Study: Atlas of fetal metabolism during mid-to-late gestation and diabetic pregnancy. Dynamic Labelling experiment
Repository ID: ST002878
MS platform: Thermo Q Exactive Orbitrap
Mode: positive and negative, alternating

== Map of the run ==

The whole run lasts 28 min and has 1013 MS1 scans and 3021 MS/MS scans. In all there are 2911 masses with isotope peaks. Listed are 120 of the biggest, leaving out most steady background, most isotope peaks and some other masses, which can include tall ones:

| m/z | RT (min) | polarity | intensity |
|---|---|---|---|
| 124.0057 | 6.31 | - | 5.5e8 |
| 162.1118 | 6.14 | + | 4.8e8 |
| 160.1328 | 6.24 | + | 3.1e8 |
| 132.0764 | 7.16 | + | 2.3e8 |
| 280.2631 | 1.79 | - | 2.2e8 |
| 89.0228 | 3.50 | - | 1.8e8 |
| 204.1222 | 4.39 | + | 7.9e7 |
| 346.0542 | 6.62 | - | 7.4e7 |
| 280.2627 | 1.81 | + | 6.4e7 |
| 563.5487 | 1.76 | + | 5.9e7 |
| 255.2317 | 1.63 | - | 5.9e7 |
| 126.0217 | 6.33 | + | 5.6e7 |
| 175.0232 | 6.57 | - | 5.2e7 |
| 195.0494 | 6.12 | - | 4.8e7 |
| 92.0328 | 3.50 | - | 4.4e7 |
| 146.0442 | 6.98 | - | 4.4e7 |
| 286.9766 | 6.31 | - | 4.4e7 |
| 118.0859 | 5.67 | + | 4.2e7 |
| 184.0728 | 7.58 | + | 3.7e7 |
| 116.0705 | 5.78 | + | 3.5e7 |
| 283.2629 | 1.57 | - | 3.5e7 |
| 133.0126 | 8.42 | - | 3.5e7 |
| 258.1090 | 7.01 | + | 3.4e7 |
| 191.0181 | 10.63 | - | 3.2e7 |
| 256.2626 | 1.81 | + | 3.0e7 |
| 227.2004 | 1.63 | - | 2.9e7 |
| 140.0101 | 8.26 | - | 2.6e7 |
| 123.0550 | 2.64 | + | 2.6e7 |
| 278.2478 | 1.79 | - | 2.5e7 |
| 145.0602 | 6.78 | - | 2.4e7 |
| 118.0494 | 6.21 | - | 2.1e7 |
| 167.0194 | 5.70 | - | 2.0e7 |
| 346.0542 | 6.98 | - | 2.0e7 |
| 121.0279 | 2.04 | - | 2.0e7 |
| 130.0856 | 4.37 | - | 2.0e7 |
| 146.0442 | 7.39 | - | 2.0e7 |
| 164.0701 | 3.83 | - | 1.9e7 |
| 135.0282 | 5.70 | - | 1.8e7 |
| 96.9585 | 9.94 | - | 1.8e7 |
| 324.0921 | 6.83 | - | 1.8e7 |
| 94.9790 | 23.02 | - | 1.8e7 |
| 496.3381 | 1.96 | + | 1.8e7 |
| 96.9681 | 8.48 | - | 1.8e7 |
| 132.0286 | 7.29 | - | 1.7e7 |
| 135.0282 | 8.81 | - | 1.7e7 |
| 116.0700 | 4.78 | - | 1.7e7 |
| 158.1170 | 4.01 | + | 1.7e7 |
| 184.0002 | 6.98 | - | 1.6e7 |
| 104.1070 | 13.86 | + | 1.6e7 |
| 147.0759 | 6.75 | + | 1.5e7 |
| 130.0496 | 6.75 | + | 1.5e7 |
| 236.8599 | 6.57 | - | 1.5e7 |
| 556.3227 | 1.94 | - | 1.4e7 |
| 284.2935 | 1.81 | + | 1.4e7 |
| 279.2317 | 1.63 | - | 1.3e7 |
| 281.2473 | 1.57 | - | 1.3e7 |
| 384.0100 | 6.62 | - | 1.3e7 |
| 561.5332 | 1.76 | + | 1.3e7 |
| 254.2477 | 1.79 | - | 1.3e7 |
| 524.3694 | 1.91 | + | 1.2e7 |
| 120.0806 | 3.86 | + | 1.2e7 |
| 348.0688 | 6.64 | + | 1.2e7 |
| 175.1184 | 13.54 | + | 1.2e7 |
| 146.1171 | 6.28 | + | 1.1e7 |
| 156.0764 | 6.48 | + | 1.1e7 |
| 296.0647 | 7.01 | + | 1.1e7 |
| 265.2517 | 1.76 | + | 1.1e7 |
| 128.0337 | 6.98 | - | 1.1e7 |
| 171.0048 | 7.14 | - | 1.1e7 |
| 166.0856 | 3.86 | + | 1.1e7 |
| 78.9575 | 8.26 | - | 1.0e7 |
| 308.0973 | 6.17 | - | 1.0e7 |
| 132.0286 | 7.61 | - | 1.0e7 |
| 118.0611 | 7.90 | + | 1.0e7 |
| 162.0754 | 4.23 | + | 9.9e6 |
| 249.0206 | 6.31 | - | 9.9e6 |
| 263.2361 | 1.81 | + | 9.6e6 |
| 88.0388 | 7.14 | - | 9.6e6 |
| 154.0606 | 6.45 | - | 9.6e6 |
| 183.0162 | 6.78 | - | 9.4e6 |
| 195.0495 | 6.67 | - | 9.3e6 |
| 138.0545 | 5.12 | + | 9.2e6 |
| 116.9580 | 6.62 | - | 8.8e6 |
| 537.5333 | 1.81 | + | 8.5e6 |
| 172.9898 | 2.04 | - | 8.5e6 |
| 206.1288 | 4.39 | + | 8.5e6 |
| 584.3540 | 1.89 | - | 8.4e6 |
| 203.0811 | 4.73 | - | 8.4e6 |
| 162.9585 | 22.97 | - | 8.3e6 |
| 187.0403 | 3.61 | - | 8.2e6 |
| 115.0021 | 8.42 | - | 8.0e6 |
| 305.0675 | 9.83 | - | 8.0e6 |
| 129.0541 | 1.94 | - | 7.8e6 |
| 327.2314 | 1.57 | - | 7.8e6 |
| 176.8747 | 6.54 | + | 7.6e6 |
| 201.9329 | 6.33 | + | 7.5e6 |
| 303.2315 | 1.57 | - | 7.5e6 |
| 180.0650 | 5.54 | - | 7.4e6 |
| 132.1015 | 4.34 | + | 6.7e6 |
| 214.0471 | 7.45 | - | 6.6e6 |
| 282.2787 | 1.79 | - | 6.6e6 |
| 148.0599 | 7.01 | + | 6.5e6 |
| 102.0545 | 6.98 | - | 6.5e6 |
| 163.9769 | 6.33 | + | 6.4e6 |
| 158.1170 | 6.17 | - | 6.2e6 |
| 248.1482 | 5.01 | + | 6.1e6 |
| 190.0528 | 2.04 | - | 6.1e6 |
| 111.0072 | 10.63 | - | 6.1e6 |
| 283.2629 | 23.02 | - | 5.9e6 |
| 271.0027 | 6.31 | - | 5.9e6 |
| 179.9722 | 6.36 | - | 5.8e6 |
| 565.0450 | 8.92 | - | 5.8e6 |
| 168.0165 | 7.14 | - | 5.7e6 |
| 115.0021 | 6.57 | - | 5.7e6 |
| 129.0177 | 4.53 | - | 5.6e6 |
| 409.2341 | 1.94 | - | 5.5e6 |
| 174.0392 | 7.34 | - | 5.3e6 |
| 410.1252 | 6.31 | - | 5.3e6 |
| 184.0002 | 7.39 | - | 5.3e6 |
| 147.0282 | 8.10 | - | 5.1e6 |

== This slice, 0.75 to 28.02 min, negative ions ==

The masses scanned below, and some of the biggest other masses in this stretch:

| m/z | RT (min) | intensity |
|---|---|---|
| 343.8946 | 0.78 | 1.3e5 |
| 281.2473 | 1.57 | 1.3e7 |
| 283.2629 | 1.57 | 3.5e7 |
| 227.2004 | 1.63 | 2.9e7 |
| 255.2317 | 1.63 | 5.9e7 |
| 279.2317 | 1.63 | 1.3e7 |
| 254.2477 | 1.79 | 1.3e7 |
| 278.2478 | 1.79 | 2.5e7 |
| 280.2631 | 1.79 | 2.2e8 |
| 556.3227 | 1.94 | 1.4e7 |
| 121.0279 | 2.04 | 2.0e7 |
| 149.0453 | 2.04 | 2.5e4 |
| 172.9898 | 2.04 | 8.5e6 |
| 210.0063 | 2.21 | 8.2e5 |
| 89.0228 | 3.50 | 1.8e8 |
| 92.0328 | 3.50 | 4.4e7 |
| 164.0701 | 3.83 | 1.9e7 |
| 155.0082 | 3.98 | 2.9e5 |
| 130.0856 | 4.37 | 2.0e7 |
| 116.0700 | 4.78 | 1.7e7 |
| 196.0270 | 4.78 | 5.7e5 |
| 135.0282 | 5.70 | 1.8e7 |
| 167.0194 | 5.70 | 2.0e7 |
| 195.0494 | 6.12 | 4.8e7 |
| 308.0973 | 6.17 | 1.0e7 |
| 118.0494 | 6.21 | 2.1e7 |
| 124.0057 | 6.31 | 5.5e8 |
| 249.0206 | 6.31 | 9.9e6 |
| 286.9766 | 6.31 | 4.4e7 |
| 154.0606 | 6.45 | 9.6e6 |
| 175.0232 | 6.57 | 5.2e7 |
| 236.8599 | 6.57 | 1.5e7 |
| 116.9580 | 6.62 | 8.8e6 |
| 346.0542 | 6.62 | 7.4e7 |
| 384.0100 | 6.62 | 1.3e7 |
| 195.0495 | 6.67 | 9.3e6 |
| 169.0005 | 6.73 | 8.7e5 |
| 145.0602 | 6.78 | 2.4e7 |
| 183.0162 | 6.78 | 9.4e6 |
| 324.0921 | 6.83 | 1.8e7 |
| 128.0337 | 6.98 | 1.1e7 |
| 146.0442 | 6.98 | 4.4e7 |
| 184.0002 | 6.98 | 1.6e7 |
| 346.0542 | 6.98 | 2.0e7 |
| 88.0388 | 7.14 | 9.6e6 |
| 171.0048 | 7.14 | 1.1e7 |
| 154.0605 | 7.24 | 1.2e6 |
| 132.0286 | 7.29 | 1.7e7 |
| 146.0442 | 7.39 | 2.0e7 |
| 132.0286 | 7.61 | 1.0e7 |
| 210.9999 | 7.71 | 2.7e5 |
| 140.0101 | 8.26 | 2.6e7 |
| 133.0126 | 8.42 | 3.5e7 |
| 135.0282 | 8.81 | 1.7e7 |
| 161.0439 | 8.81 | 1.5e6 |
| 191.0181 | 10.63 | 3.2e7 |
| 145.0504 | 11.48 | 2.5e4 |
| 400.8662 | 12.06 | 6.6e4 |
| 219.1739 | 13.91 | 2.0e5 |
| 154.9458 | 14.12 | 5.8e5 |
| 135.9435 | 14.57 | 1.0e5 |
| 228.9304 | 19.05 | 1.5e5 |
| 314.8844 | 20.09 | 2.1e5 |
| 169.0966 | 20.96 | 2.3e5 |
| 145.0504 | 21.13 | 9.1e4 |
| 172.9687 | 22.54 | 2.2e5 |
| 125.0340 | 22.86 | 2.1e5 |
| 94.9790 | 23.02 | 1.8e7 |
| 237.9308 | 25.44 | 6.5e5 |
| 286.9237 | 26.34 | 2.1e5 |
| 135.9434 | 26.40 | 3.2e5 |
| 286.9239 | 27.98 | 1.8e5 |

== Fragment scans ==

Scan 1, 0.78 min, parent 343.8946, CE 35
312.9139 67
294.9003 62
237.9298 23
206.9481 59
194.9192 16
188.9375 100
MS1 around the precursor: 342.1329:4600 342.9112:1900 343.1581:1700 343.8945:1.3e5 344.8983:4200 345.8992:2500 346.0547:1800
Likely inorganic or metal-containing ion.

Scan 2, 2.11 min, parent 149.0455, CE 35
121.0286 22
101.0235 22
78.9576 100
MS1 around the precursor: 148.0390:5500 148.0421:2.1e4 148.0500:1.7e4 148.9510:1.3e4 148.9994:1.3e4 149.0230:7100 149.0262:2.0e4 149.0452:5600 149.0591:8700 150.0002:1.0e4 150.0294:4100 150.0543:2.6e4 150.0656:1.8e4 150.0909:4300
Tentative composition C5H9O5-. The spectrum may be mixed.

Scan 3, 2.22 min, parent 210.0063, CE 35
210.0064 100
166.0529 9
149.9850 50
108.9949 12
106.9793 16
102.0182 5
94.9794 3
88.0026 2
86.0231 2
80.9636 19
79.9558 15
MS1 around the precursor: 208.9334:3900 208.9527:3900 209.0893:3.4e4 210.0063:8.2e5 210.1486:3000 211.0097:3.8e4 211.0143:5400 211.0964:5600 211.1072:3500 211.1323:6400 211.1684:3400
Tentative composition C5H8NO6S-. The call may need more than this one scan. Some main peaks are unassigned, so the spectrum may be mixed.

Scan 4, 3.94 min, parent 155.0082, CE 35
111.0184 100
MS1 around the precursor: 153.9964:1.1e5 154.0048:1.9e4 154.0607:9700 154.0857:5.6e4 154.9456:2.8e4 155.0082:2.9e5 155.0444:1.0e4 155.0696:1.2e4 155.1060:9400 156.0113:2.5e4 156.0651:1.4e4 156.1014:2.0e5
Ion formula C5H3N2O4-; adduct and structure open. This scan alone may not settle the call.

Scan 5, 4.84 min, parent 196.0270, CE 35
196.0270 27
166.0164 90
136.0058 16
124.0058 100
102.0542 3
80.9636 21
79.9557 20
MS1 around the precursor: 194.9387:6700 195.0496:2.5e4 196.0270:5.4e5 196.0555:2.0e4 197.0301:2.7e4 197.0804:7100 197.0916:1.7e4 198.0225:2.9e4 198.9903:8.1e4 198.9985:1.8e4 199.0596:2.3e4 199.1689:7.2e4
Mass differences fit CH2O to 166.0164, C2H4O2 to 136.0058. Formula: undetermined. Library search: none.

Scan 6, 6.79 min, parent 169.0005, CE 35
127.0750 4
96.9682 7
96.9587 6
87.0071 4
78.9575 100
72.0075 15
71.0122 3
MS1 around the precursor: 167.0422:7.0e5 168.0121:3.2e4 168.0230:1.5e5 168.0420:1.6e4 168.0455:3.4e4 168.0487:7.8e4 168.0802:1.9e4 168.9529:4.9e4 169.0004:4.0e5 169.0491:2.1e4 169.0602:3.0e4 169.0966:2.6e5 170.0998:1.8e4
Likely inorganic or metal-containing ion.

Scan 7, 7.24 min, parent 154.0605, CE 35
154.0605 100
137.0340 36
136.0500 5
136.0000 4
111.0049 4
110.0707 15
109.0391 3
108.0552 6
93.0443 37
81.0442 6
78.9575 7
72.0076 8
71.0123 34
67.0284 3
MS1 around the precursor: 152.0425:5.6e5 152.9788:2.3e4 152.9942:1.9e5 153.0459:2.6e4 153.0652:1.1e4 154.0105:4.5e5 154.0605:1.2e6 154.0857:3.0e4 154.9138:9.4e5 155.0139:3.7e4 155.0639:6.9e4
Mass differences fit NH3 to 137.0340, H2O to 136.0500, CO2 to 110.0707, CH2O2 to 108.0552. Formula: undetermined. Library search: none.

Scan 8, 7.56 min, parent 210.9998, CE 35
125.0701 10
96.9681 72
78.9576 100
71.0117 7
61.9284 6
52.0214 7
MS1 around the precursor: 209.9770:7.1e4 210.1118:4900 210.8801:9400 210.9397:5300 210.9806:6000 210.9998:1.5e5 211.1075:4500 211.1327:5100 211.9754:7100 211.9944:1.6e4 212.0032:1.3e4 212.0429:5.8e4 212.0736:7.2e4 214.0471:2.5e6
Ion formula C5H8O7P-; adduct and structure open. This scan alone may not settle the call.

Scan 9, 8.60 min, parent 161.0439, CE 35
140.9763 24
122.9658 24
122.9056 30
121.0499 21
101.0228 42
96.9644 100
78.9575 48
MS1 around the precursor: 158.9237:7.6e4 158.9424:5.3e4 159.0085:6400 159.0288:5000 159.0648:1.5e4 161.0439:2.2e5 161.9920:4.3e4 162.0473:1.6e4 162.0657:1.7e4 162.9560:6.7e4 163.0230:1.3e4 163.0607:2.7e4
Tentative composition C6H9O5-. This scan alone may not settle the call. Some main peaks are unassigned, so the spectrum may be mixed.

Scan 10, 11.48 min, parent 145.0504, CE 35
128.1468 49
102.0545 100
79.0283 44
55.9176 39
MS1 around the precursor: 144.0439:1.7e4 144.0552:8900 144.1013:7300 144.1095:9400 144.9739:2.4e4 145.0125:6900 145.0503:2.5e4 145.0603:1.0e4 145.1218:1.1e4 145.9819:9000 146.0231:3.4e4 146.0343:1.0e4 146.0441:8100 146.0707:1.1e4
Tentative composition C6H9O4-. Some main peaks are unassigned, so the spectrum may be mixed. The spectrum may be mixed.

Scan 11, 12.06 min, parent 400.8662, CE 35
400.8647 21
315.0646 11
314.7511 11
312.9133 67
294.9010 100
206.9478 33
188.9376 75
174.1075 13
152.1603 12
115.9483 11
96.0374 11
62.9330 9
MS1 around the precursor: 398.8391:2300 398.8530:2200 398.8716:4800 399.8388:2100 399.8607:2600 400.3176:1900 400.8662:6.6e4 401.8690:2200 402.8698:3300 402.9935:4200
Likely inorganic or metal-containing ion.

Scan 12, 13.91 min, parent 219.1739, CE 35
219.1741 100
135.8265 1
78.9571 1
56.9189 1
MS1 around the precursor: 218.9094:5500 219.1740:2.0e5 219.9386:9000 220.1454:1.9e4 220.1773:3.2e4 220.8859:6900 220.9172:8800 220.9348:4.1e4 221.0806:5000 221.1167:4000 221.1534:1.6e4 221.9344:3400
Tentative composition C15H23O-.

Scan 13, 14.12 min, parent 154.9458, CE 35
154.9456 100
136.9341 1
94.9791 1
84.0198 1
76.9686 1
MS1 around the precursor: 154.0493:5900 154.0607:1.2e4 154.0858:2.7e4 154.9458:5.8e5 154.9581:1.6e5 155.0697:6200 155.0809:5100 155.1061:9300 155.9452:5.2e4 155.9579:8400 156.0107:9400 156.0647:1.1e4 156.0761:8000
Likely inorganic or metal-containing ion.

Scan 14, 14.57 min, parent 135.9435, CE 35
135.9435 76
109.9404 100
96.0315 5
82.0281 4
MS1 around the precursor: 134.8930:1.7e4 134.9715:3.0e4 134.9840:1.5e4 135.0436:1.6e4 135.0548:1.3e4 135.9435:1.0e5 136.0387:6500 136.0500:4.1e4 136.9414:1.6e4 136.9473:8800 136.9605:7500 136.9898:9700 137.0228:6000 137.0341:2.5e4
Likely inorganic or metal-containing ion.

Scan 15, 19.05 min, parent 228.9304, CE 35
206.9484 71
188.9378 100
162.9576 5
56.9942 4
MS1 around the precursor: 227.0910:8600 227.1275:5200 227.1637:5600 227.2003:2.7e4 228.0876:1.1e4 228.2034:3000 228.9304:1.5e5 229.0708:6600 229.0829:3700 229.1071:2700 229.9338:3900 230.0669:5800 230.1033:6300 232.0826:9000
Likely inorganic or metal-containing ion.

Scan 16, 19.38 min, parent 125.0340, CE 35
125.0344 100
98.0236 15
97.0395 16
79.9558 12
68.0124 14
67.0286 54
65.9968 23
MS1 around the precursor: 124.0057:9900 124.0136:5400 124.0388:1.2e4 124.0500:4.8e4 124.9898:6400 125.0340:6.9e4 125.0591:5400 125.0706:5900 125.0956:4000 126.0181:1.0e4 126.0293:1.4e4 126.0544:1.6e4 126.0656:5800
Mass differences fit HCN to 98.0236, CO to 97.0395. Formula: undetermined. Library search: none.

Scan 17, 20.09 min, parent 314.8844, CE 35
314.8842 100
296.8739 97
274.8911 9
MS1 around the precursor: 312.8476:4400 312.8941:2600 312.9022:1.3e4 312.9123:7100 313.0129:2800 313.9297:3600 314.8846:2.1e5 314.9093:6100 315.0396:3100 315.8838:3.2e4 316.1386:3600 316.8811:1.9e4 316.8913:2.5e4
Likely inorganic or metal-containing ion.

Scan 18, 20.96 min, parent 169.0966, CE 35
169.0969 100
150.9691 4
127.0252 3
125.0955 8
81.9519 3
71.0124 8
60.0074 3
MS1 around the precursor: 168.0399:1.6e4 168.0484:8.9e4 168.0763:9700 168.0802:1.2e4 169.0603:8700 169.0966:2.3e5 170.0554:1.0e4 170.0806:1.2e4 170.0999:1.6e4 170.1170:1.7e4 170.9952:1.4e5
Tentative composition C8H13N2O2-. The call may need more than this one scan.

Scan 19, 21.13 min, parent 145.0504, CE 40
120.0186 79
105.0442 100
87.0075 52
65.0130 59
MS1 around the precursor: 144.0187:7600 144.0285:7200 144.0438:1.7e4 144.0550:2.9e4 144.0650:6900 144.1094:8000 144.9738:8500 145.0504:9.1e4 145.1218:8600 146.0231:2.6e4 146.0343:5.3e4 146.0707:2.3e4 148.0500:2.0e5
Tentative composition C6H9O4-. This scan alone may not settle the call. Some main peaks are unassigned, so the spectrum may be mixed.

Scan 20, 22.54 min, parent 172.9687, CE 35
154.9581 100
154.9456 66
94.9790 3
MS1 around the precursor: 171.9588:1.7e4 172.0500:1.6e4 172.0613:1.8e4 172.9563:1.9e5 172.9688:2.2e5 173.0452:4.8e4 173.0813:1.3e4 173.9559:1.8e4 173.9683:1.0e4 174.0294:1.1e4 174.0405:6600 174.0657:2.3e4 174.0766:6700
Likely inorganic or metal-containing ion. The spectrum may be mixed.

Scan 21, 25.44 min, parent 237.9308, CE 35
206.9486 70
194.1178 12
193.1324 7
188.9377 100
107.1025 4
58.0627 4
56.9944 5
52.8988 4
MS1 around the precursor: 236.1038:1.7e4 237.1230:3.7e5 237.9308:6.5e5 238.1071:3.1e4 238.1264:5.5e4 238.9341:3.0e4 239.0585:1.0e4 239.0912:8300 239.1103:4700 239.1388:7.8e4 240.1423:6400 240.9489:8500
Likely inorganic or metal-containing ion.

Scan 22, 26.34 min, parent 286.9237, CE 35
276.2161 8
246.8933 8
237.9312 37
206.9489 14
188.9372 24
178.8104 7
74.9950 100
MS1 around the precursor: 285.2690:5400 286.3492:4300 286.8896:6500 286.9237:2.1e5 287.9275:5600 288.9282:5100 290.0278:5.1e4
Likely inorganic or metal-containing ion.

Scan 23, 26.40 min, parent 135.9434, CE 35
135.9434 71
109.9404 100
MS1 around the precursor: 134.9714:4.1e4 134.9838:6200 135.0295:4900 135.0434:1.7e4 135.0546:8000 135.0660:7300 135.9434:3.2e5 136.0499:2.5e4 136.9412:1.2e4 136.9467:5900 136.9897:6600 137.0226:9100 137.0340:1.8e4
Likely inorganic or metal-containing ion.

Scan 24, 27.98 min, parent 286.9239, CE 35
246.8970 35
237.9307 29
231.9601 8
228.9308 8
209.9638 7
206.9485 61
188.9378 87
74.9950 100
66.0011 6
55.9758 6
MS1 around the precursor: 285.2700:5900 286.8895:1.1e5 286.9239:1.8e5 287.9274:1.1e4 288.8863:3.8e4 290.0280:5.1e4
Likely inorganic or metal-containing ion.

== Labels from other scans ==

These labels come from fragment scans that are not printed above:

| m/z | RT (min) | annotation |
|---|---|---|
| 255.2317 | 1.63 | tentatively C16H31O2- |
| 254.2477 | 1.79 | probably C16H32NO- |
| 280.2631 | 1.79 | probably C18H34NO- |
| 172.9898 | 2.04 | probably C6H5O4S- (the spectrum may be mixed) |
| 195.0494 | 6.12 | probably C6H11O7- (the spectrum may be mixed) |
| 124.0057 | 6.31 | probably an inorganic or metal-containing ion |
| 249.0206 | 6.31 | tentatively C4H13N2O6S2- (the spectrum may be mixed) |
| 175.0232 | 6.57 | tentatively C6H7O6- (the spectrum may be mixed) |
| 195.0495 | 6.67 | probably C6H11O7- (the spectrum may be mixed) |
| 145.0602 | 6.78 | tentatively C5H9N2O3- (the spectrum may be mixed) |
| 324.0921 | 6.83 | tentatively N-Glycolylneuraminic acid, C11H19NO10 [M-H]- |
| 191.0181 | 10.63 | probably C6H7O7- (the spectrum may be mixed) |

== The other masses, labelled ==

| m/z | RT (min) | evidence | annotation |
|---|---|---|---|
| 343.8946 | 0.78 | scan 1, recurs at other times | probably an inorganic or metal-containing ion (perhaps background, or a peak's tail) |
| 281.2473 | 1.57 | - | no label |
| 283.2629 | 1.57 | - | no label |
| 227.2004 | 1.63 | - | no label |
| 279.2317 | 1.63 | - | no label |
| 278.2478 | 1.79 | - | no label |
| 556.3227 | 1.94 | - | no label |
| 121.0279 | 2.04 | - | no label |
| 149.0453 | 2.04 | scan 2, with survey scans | probably an isotope peak of 148.0421, and not the ion that its scan alone suggests |
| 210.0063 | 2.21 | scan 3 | tentatively C5H8NO6S- (the spectrum may be mixed) |
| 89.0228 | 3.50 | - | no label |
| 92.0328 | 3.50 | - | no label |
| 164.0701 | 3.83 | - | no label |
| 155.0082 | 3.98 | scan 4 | probably C5H3N2O4- |
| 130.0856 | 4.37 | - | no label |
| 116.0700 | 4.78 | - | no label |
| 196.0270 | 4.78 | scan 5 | no label |
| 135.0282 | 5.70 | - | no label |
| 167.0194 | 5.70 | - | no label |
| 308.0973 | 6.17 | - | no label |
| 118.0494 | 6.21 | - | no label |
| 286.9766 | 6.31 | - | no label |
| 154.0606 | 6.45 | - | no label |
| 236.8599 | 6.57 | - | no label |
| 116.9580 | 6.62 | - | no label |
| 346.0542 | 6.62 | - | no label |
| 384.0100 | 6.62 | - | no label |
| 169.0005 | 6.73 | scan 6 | probably an inorganic or metal-containing ion |
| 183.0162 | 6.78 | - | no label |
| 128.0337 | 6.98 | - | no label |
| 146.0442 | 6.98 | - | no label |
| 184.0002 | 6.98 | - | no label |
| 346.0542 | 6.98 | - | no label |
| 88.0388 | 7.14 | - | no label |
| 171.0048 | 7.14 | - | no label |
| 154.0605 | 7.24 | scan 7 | no label |
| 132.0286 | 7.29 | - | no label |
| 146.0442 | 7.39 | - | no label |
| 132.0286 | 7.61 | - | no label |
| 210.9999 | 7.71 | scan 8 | probably C5H8O7P- |
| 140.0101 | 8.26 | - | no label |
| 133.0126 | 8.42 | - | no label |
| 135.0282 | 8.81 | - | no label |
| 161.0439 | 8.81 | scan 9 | tentatively C6H9O5- (the spectrum may be mixed) |
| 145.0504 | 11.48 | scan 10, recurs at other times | tentatively C6H9O4- (the spectrum may be mixed) (perhaps background, or a peak's tail) |
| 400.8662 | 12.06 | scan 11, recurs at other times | probably an inorganic or metal-containing ion (perhaps background, or a peak's tail) |
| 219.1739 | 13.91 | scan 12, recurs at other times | tentatively C15H23O- (perhaps background, or a peak's tail) |
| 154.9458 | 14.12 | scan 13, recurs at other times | probably an inorganic or metal-containing ion (perhaps background, or a peak's tail) |
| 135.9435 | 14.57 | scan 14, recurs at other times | probably an inorganic or metal-containing ion (perhaps background, or a peak's tail) |
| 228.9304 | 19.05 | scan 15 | probably an inorganic or metal-containing ion |
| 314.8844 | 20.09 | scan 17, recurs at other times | probably an inorganic or metal-containing ion (perhaps background, or a peak's tail) |
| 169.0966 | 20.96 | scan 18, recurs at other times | tentatively C8H13N2O2- (perhaps background, or a peak's tail) |
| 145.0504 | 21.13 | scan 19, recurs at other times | tentatively C6H9O4- (the spectrum may be mixed) (perhaps background, or a peak's tail) |
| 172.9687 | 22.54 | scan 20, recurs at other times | probably an inorganic or metal-containing ion (perhaps background, or a peak's tail) |
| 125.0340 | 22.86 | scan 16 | no label |
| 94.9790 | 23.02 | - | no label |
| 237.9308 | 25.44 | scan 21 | probably an inorganic or metal-containing ion |
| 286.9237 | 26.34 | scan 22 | probably an inorganic or metal-containing ion |
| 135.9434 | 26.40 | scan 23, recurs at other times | probably an inorganic or metal-containing ion (perhaps background, or a peak's tail) |
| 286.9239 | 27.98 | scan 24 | probably an inorganic or metal-containing ion |